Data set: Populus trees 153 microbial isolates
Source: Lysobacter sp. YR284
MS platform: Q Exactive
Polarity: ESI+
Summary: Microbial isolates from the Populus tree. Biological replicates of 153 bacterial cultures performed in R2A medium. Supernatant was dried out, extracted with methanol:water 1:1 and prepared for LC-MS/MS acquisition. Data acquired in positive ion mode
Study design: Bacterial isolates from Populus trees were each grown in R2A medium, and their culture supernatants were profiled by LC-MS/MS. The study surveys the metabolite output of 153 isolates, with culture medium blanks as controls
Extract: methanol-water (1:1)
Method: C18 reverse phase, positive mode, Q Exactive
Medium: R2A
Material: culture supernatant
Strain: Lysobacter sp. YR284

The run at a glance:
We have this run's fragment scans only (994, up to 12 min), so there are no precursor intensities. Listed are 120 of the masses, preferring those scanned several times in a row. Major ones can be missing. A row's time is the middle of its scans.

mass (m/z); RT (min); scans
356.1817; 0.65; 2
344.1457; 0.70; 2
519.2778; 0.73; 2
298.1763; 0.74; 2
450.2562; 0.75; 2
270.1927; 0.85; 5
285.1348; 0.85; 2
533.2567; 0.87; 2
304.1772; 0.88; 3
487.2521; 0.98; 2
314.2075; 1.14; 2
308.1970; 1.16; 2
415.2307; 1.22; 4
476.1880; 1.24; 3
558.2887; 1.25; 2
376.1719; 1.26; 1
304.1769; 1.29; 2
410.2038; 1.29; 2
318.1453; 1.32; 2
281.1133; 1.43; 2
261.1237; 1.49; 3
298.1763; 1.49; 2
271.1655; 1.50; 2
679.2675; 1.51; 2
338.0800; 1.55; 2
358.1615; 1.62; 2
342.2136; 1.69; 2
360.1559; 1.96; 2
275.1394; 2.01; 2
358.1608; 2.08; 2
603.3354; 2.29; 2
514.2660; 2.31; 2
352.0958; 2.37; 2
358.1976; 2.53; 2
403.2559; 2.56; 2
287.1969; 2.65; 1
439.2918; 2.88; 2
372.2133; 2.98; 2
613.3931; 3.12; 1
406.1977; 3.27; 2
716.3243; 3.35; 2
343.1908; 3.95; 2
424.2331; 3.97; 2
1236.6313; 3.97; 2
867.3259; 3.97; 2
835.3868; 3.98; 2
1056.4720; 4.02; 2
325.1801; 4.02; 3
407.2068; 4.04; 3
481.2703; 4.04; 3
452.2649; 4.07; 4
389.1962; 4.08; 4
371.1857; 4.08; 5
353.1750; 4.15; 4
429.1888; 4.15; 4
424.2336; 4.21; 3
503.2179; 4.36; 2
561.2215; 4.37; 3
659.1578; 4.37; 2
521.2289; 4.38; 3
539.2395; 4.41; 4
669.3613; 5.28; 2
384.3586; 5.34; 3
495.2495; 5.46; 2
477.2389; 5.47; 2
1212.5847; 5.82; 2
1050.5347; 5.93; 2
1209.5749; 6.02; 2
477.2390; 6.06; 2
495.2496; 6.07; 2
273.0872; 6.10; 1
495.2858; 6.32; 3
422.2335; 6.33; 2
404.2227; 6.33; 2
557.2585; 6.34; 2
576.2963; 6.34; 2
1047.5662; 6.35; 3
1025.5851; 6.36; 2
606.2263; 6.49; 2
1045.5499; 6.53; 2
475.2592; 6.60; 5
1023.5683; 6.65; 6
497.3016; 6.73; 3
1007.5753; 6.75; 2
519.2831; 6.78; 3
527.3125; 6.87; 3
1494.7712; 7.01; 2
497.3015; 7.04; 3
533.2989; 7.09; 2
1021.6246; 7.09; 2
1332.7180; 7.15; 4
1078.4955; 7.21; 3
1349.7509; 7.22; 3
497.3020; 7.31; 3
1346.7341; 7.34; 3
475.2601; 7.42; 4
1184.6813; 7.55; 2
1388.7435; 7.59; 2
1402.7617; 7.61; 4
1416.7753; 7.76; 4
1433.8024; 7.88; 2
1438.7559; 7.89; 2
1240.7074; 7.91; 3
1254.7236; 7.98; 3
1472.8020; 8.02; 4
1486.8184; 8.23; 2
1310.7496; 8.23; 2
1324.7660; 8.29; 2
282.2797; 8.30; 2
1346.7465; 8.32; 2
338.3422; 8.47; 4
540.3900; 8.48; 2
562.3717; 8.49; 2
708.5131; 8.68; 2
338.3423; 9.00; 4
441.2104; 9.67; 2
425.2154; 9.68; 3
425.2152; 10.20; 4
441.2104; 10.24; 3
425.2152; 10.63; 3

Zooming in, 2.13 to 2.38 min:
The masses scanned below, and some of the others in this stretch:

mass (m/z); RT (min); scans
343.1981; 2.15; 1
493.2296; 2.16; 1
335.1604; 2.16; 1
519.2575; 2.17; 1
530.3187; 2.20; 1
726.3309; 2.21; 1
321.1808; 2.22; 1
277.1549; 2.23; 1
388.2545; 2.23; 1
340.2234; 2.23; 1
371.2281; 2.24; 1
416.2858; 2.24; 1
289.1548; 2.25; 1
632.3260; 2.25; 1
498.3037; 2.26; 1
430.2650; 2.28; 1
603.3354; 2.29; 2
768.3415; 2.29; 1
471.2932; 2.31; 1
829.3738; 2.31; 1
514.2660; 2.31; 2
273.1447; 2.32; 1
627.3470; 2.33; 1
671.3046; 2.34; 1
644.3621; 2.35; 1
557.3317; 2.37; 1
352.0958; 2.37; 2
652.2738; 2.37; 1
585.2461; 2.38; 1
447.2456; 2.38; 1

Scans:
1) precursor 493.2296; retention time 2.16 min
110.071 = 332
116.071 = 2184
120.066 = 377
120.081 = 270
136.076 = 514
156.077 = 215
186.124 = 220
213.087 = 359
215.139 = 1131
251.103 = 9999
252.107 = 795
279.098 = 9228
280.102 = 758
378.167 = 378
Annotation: Ion formula probably C23H33N4O8+.
Assigned peaks:
  m/z 279.098 C13H15N2O5+
  m/z 251.103 C12H15N2O4+
  m/z 215.139 C10H19N2O3+
  m/z 136.076 C8H10NO+
  m/z 116.071 C5H10NO2+
Chance of each structure for C23H32N4O8 [M+H]+:
  CC(C)C(NC(=O)C(Cc1ccc(O)cc1)NC(=O)C(N)CC(=O)O)C(=O)N1CCCC1C(=O)O (in silico) (11%)
  CC(C)C(NC(=O)C(CC(=O)O)NC(=O)C(N)Cc1ccc(O)cc1)C(=O)N1CCCC1C(=O)O (in silico) (5%)
  not listed (84%)

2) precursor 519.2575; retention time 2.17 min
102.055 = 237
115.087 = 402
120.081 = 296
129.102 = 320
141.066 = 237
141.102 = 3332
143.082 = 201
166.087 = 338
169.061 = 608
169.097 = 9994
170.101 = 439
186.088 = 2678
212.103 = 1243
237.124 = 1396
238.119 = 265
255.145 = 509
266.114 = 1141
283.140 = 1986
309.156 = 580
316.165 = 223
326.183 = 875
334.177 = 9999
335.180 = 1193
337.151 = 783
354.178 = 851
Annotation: Ion formula probably C24H35N6O7+.
Assigned peaks:
  m/z 354.178 C15H24N5O5+
  m/z 337.151 C15H21N4O5+
  m/z 334.177 C17H24N3O4+
  m/z 326.183 C14H24N5O4+
  m/z 309.156 C14H21N4O4+
  m/z 283.140 C12H19N4O4+
  m/z 266.114 C12H16N3O4+
  m/z 255.145 C11H19N4O3+
  m/z 237.124 C12H17N2O3+
  m/z 212.103 C9H14N3O3+
  m/z 186.088 C7H12N3O3+
  m/z 169.097 C8H13N2O2+
  m/z 169.061 C7H9N2O3+
  m/z 141.102 C7H13N2O+
  m/z 115.087 C5H11N2O+

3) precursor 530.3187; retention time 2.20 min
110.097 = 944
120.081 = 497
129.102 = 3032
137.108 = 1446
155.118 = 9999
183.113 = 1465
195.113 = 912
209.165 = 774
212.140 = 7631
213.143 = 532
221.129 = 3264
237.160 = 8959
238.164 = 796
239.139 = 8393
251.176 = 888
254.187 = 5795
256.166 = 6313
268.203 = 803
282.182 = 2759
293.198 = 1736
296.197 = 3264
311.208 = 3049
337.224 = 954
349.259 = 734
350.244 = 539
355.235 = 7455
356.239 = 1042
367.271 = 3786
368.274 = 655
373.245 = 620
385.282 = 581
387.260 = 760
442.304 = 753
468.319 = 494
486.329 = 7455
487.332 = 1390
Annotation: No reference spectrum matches. Formula candidates: C24H44N5O8+ 0.11. Neutral losses: CO2 to 486.329. Fragments with one fitting formula: 155.118 C8H15N2O+, 137.108 C8H13N2+, 129.102 C6H13N2O+, 110.097 C7H12N+.

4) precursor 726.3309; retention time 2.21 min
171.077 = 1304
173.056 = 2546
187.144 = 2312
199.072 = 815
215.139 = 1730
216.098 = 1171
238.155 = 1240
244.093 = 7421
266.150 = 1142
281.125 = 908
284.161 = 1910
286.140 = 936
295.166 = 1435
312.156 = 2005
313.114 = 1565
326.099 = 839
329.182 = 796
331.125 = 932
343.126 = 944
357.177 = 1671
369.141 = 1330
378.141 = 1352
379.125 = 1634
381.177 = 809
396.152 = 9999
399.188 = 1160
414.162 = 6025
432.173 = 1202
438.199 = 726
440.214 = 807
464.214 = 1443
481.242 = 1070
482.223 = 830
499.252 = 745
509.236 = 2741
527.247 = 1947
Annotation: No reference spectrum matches. No formula scored well. Fragments with one fitting formula: 173.056 C6H9N2O4+, 171.077 C7H11N2O3+.

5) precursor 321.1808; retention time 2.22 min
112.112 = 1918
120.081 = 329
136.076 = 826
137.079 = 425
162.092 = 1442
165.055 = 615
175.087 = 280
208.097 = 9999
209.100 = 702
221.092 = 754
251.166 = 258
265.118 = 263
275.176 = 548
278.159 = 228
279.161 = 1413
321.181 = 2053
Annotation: Ion formula probably C17H25N2O4+.
Assigned peaks:
  m/z 321.181 precursor
  m/z 275.176 C16H23N2O2+
  m/z 221.092 C11H13N2O3+
  m/z 208.097 C11H14NO3+
  m/z 165.055 C9H9O3+
  m/z 162.092 C10H12NO+
  m/z 136.076 C8H10NO+
  m/z 112.112 C7H14N+

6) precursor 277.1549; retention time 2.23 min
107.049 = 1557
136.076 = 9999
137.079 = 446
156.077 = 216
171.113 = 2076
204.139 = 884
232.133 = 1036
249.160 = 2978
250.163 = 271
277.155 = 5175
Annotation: C15H20N2O3, [M+H]+: Cyclo(Tyr-Leu) or an isomer (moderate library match). CC(C)CC1NC(=O)C(Cc2ccc(O)cc2)NC1=O.
Assigned peaks:
  m/z 277.155 precursor
  m/z 249.160 C14H21N2O2+
  m/z 232.133 C14H18NO2+
  m/z 171.113 C8H15N2O2+
  m/z 136.076 C8H10NO+
  m/z 107.049 C7H7O+

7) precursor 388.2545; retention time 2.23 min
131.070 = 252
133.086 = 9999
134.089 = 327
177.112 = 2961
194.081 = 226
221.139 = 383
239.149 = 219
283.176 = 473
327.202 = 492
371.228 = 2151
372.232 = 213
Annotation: [M+NH4]+ of C16H34O9: Octaethylene glycol, OCCOCCOCCOCCOCCOCCOCCOCCO.
Assigned peaks:
  m/z 371.228 C16H35O9+
  m/z 327.202 C14H31O8+
  m/z 283.176 C12H27O7+
  m/z 177.112 C8H17O4+
  m/z 133.086 C6H13O3+
Chance of each structure for C16H34O9 [M+NH4]+:
  Octaethylene glycol, OCCOCCOCCOCCOCCOCCOCCOCCO (92%)
  not listed (8%)

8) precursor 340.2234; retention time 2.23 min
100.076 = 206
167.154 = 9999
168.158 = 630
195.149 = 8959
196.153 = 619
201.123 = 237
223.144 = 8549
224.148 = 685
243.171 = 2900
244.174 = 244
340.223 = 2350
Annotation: Ion formula probably C17H30N3O4+.
Assigned peaks:
  m/z 340.223 precursor
  m/z 243.171 C12H23N2O3+
  m/z 223.144 C12H19N2O2+
  m/z 195.149 C11H19N2O+
  m/z 167.154 C10H19N2+

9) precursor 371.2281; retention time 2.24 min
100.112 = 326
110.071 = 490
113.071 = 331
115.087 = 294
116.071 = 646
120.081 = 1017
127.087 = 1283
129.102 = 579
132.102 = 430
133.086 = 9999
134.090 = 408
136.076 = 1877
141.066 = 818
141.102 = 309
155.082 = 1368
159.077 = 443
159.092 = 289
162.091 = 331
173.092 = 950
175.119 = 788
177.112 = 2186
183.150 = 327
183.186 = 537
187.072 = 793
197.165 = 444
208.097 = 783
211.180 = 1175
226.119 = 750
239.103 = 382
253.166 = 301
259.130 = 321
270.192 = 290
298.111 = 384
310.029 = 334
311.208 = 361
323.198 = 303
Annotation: Appears at about the same time as scan 7, and the two masses fit one molecule, C16H34O9, as [M+NH4]+ there and [M+H]+ here. Going by this scan only: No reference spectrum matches. Formula candidates: C17H31N4O5+ 0.10. Fragments with one fitting formula: 173.092 C7H13N2O3+, 155.082 C7H11N2O2+, 141.066 C6H9N2O2+, 136.076 C8H10NO+, 133.086 C6H13O3+, 129.102 C6H13N2O+, 127.087 C6H11N2O+, 120.081 C8H10N+, 116.071 C5H10NO2+. Possible markers: 136.076 (tyrosine immonium), 133.086 (polyethylene glycol unit).

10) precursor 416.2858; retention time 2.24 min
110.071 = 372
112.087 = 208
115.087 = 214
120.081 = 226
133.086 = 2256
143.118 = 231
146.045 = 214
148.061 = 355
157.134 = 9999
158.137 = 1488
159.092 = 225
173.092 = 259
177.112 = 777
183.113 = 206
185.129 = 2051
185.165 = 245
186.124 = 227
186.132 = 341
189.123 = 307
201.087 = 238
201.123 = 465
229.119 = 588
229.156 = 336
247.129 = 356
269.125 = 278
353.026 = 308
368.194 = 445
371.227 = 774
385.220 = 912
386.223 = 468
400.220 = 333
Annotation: Ion formula probably C18H42NO9+. A better scan would help confirm this. Some main peaks are unassigned, so the spectrum may be mixed.

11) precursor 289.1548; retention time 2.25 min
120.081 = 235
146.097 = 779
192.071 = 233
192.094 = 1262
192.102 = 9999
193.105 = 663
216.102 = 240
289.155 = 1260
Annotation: C16H21N2O3+; most likely C16H20N2O3 as [M+H]+. No structure assigned. A better scan would help confirm this.
Assigned peaks:
  m/z 289.155 precursor
  m/z 192.102 C11H14NO2+
  m/z 192.094 C15H12+•
  m/z 146.097 C10H12N+

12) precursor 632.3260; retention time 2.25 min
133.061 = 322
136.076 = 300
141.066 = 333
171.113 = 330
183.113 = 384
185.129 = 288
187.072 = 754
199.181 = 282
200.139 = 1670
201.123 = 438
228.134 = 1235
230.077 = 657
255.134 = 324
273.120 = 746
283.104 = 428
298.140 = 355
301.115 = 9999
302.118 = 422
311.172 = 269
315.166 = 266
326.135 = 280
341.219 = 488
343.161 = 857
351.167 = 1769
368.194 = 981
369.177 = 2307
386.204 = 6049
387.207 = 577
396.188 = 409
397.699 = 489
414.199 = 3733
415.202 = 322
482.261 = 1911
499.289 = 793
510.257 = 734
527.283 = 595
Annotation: C26H46N7O11+; most likely C26H45N7O11 as [M+H]+. No structure assigned.
Assigned peaks:
  m/z 527.283 C23H39N6O8+
  m/z 510.257 C23H36N5O8+
  m/z 368.194 C16H26N5O5+
  m/z 341.219 C16H29N4O4+
  m/z 301.115 C11H17N4O6+
  m/z 283.104 C11H15N4O5+
  m/z 273.120 C10H17N4O5+
  m/z 230.077 C8H12N3O5+
  m/z 228.134 C10H18N3O3+
  m/z 201.123 C9H17N2O3+
  m/z 200.139 C9H18N3O2+
  m/z 187.072 C7H11N2O4+

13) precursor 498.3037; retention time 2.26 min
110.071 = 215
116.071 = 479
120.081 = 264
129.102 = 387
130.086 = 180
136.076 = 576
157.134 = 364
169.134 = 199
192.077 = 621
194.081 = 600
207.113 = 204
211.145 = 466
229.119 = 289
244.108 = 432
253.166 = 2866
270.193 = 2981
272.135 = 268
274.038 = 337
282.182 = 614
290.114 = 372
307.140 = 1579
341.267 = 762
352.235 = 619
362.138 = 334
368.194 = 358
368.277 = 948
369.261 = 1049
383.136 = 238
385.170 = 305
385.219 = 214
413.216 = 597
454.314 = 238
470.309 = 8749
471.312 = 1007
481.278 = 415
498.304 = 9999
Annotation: Ion formula probably C22H40N7O6+.
Assigned peaks:
  m/z 498.304 precursor
  m/z 481.278 C22H37N6O6+
  m/z 470.309 C21H40N7O5+
  m/z 413.216 C17H29N6O6+
  m/z 369.261 C17H33N6O3+
  m/z 368.194 C16H26N5O5+
  m/z 352.235 C17H30N5O3+
  m/z 341.267 C16H33N6O2+
  m/z 307.140 C14H19N4O4+
  m/z 282.182 C14H24N3O3+
  m/z 270.193 C12H24N5O2+
  m/z 253.166 C12H21N4O2+
  m/z 244.108 C13H14N3O2+
  m/z 211.145 C11H19N2O2+
  m/z 194.081 C10H12NO3+
  m/z 192.077 C9H10N3O2+
  m/z 157.134 C8H17N2O+
  m/z 136.076 C8H10NO+
  m/z 129.102 C6H13N2O+
  m/z 116.071 C5H10NO2+

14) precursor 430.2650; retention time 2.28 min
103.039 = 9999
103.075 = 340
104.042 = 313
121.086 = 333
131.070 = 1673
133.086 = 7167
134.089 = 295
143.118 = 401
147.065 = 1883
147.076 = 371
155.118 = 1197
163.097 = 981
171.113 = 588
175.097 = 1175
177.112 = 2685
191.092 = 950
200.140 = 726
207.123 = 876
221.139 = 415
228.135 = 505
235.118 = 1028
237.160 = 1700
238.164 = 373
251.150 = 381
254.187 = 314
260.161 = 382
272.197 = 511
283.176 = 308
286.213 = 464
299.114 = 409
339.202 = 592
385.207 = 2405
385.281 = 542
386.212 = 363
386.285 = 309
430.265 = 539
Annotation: C18H40NO10+; most likely C18H36O10 as [M+NH4]+. No structure assigned.
Assigned peaks:
  m/z 430.265 precursor
  m/z 385.207 C16H33O10+
  m/z 339.202 C15H31O8+
  m/z 235.118 C10H19O6+
  m/z 221.139 C10H21O5+
  m/z 207.123 C9H19O5+
  m/z 191.092 C8H15O5+
  m/z 177.112 C8H17O4+
  m/z 175.097 C8H15O4+
  m/z 163.097 C7H15O4+
  m/z 147.065 C6H11O4+
  m/z 133.086 C6H13O3+
  m/z 131.070 C6H11O3+
  m/z 103.039 C4H7O3+

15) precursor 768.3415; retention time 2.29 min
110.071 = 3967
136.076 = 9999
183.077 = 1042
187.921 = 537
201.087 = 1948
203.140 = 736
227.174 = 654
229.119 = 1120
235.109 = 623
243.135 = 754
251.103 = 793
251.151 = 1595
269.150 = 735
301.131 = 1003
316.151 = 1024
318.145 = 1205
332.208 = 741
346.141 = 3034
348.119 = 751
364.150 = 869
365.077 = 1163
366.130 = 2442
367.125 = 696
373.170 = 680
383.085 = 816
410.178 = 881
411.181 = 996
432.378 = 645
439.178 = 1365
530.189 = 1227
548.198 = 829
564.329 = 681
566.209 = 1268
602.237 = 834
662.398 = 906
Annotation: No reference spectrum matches. No formula scored well. Fragments with one fitting formula: 136.076 C8H10NO+, 110.071 C5H8N3+. Possible markers: 136.076 (tyrosine immonium), 110.071 (histidine immonium).

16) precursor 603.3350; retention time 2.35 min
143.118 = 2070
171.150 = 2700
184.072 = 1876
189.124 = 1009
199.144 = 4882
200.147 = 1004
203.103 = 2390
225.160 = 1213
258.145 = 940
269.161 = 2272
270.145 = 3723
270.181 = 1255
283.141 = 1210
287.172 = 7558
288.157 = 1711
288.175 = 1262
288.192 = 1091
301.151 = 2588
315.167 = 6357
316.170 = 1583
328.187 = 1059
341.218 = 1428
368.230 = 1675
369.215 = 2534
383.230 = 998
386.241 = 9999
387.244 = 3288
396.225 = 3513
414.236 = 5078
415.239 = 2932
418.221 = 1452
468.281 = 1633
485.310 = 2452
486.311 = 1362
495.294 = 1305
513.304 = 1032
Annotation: C26H47N6O10+; most likely C26H46N6O10 as [M+H]+. No structure assigned. A better scan would help confirm this.
Assigned peaks:
  m/z 513.304 C23H41N6O7+
  m/z 495.294 C23H39N6O6+
  m/z 418.221 C20H34O9+•
  m/z 415.239 C15H35N4O9+
  m/z 414.236 C18H32N5O6+
  m/z 386.241 C17H32N5O5+
  m/z 383.230 C18H31N4O5+
  m/z 369.215 C17H29N4O5+
  m/z 328.187 C15H26N3O5+
  m/z 315.167 C13H23N4O5+
  m/z 301.151 C12H21N4O5+
  m/z 288.192 C13H26N3O4+
  m/z 287.172 C12H23N4O4+
  m/z 283.141 C12H19N4O4+
  m/z 270.181 C13H24N3O3+
  m/z 270.145 C12H20N3O4+
  m/z 269.161 C12H21N4O3+
  m/z 258.145 C11H20N3O4+
  m/z 225.160 C12H21N2O2+
  m/z 203.103 C8H15N2O4+
  m/z 199.144 C10H19N2O2+
  m/z 189.124 C8H17N2O3+
  m/z 171.150 C9H19N2O+
  m/z 143.118 C7H15N2O+

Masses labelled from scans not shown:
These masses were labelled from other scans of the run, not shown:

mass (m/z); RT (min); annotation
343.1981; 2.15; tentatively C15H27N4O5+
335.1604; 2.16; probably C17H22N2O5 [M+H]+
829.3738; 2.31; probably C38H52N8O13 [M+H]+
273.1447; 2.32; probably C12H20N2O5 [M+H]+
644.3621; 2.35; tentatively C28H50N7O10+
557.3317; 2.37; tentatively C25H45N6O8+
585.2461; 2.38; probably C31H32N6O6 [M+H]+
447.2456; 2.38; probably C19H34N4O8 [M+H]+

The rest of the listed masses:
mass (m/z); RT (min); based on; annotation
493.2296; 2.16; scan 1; tentatively C23H33N4O8+
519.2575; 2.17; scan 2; tentatively C24H35N6O7+
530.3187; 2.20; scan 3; not assigned
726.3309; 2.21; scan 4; not assigned
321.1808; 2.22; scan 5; tentatively C17H25N2O4+
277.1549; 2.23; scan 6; tentatively Cyclo(Tyr-Leu) or an isomer, C15H20N2O3 [M+H]+
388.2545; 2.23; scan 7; Octaethylene glycol, C16H34O9 [M+NH4]+, usually a lab contaminant
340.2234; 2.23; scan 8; tentatively C17H30N3O4+
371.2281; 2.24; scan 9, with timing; probably [M+H]+ of the molecule that gives 388.2545 (Octaethylene glycol), usually a lab contaminant
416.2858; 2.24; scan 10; tentatively C18H42NO9+ (the spectrum may be mixed)
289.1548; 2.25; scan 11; probably C16H20N2O3 [M+H]+
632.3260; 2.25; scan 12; probably C26H45N7O11 [M+H]+
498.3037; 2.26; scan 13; tentatively C22H40N7O6+
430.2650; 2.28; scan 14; probably C18H36O10 [M+NH4]+, in a PEG-type series, so probably a contaminant
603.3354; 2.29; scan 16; probably C26H46N6O10 [M+H]+
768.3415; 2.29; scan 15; not assigned
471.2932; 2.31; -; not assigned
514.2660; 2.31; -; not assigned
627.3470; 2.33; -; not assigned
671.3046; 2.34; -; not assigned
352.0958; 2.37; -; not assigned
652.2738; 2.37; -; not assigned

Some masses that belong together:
- At 2.23 min, 2 masses probably come from one molecule, Octaethylene glycol (C16H34O9), usually a lab contaminant: 388.2545 [M+NH4]+ and 371.2281 [M+H]+.